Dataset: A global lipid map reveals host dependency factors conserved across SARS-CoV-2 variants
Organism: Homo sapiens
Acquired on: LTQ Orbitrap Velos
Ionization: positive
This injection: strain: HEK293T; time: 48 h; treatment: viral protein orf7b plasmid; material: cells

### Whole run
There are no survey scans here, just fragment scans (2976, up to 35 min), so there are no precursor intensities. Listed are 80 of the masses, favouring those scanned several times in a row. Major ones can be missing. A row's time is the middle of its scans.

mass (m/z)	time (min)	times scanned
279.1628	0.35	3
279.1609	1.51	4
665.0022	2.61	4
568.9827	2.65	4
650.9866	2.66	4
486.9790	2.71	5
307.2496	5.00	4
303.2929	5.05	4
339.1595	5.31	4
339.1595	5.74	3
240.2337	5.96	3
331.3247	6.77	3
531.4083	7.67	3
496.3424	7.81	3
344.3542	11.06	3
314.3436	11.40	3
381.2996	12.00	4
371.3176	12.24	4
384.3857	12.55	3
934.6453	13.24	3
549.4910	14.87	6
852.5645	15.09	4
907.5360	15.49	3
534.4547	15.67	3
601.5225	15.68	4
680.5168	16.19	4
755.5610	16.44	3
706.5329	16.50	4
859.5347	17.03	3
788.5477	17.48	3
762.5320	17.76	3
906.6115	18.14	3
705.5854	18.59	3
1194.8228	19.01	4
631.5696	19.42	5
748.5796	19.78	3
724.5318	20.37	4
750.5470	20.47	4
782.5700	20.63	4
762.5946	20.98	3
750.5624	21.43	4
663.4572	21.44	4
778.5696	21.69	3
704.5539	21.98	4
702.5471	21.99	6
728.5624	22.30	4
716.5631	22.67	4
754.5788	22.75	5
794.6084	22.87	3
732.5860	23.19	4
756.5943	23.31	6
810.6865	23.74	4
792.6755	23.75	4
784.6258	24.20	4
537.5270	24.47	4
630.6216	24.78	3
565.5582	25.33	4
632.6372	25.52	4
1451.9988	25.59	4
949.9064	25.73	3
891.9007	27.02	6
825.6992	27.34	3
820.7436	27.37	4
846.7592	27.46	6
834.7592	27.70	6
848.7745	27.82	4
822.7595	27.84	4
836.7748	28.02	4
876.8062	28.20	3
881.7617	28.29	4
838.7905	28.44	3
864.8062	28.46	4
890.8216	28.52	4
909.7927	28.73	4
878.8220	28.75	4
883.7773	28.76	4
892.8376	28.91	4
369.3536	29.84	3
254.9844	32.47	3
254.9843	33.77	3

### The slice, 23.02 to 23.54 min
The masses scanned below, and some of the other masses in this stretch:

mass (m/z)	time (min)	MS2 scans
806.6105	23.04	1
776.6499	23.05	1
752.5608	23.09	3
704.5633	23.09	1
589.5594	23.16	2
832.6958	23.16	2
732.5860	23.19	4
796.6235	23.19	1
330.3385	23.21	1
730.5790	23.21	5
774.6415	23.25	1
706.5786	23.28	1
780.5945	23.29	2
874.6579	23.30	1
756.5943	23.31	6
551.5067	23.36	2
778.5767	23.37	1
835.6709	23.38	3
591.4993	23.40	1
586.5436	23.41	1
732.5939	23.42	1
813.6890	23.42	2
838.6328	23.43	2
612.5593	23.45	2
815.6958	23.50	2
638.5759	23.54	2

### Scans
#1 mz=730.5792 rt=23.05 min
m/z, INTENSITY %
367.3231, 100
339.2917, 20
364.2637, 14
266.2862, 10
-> Composition C41H81NO7P+; not identified further. Class: Glycerophospholipids.
Annotated peaks:
367.3231 C23H43O3+
364.2637 C18H39NO4P+
339.2917 C21H39O3+
266.2862 C18H36N+

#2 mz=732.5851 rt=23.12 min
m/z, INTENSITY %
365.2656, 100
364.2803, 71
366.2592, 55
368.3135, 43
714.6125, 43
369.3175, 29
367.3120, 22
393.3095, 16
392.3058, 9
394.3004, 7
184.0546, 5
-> Tentative composition C41H81NO7P+. The selected precursor is its M+2 isotope peak.

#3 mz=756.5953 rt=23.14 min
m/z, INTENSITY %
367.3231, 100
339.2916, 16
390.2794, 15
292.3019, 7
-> Composition C43H83NO7P+; not identified further. Class: Glycerophospholipids.
Annotated peaks:
390.2794 C20H41NO4P+
367.3231 C23H43O3+
339.2916 C21H39O3+
292.3019 C20H38N+

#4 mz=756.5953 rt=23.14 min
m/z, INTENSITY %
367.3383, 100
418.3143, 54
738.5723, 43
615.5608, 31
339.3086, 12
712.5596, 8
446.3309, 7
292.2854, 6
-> Tentative composition C43H83NO7P+. This scan alone may not settle the call.

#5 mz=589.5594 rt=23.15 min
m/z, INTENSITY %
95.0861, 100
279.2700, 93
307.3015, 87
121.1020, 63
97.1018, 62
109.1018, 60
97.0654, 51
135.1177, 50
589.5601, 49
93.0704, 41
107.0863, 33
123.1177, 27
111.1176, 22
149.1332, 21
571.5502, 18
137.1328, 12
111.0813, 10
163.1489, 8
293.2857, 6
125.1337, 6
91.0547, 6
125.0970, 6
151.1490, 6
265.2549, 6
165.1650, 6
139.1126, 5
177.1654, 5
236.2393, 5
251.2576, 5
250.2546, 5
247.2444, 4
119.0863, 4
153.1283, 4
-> Composition C39H73O3+; not identified further.
Annotated peaks:
589.5601 precursor
307.3015 C21H39O+
293.2857 C20H37O+
279.2700 C19H35O+
265.2549 C18H33O+
247.2444 C18H31+
177.1654 C13H21+
165.1650 C12H21+
163.1489 C12H19+
153.1283 C10H17O+
151.1490 C11H19+
149.1332 C11H17+
139.1126 C9H15O+
137.1328 C10H17+
135.1177 C10H15+
125.1337 C9H17+
125.0970 C8H13O+
123.1177 C9H15+
121.1020 C9H13+
119.0863 C9H11+
111.1176 C8H15+
111.0813 C7H11O+
109.1018 C8H13+
107.0863 C8H11+
97.1018 C7H13+
97.0654 C6H9O+
95.0861 C7H11+
93.0704 C7H9+
91.0547 C7H7+

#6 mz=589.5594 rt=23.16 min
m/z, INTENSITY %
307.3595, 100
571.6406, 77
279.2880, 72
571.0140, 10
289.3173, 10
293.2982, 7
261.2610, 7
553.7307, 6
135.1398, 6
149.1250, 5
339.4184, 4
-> Tentative composition C39H73O3+. This scan alone may not settle the call. Much of the strong signal is not assigned to this ion.

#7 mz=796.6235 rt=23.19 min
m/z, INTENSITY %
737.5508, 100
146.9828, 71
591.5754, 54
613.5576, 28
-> Tentative composition C44H88NNaO7P+. Class: Glycerophospholipids.
Annotated peaks:
737.5508 C41H79NaO7P+ loss of C3H9N
591.5754 C39H75O3+
146.9828 C2H5NaO4P+

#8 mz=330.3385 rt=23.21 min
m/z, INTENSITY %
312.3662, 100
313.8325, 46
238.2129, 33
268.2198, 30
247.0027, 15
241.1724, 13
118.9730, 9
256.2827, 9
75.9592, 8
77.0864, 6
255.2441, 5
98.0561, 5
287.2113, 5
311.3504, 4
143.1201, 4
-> Tentative composition C20H44NO2+. Much of the strong signal is not assigned to this ion.

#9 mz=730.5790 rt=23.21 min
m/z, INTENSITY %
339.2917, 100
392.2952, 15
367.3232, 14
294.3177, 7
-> Composition C41H81NO7P+; not identified further. Class: Glycerophospholipids.
Annotated peaks:
392.2952 C20H43NO4P+
367.3232 C23H43O3+
339.2917 C21H39O3+
294.3177 C20H40N+

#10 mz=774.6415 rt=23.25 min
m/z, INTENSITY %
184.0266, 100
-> Tentative composition C44H89NO7P+. This scan alone may not settle the call.

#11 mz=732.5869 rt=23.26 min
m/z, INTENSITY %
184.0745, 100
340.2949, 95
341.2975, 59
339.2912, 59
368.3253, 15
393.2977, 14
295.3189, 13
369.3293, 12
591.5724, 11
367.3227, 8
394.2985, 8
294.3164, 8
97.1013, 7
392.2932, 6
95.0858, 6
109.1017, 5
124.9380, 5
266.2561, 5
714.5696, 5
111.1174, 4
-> By mass alone: 109.1017 C8H13+, 97.1013 C7H13+, 95.0858 C7H11+.

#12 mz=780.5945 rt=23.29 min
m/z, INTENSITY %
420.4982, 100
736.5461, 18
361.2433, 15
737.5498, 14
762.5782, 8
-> Tentative composition C45H83NO7P+. This scan alone may not settle the call. Much of the strong signal is not assigned to this ion.

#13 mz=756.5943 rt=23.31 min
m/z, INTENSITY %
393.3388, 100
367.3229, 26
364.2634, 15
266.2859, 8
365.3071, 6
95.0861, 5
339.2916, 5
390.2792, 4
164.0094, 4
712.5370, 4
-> Composition C43H83NO7P+; not identified further. Class: Glycerophospholipids.
Annotated peaks:
393.3388 C25H45O3+
390.2792 C20H41NO4P+
367.3229 C23H43O3+
365.3071 C23H41O3+
364.2634 C18H39NO4P+
339.2916 C21H39O3+
266.2859 C18H36N+
95.0861 C7H11+

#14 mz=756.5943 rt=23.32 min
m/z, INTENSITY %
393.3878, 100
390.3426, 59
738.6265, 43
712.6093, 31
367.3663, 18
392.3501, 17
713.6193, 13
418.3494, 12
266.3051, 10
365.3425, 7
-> Tentative composition C43H83NO7P+. This scan alone may not settle the call. Much of the strong signal is not assigned to this ion.

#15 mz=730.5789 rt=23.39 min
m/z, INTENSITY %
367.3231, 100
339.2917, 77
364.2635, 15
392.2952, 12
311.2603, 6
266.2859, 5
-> Composition C41H81NO7P+; not identified further.
Annotated peaks:
392.2952 C20H43NO4P+
367.3231 C23H43O3+
364.2635 C18H39NO4P+
339.2917 C21H39O3+
311.2603 C19H35O3+
266.2859 C18H36N+

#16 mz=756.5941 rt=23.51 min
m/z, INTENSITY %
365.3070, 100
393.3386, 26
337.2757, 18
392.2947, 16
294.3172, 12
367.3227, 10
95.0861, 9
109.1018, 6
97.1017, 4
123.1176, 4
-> Composition C43H83NO7P+; not identified further. Class: Glycerophospholipids.
Annotated peaks:
393.3386 C25H45O3+
392.2947 C20H43NO4P+
367.3227 C23H43O3+
365.3070 C23H41O3+
337.2757 C21H37O3+
294.3172 C20H40N+
123.1176 C9H15+
109.1018 C8H13+
97.1017 C7H13+
95.0861 C7H11+

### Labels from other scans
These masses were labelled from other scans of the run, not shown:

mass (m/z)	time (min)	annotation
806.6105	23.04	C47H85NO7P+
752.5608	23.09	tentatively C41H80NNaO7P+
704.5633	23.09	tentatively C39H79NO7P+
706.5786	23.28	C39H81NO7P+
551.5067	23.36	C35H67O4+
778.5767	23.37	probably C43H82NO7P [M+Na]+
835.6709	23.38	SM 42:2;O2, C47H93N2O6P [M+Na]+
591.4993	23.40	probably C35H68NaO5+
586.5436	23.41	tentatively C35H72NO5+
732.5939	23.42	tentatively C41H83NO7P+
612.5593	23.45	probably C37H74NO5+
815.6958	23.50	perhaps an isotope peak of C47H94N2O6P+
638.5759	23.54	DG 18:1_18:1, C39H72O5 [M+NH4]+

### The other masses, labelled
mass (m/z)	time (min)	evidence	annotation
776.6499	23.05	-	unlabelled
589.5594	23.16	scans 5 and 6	C39H73O3+
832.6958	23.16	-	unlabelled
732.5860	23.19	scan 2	perhaps an isotope peak of C41H81NO7P+
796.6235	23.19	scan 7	tentatively C44H88NNaO7P+
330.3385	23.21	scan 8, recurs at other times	tentatively C20H44NO2+ (the spectrum may be mixed) (perhaps background, or a peak's tail)
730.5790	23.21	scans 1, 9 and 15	C41H81NO7P+
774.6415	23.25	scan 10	tentatively C44H89NO7P+
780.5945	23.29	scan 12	tentatively C45H83NO7P+ (the spectrum may be mixed)
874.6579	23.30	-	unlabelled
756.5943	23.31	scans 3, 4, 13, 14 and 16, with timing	probably [M+H]+ of the molecule that gives 778.5767 (C43H82NO7P)
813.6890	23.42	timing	probably [M+H]+ of the molecule that gives 835.6709 (SM 42:2;O2)
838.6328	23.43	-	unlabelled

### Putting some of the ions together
- At 23.37 min, 2 masses probably come from one molecule, C43H82NO7P: 778.5767 [M+Na]+ and 756.5943 [M+H]+.
- At 23.38 min, 2 masses probably come from one molecule, SM 42:2;O2 (C47H93N2O6P): 835.6709 [M+Na]+ and 813.6890 [M+H]+.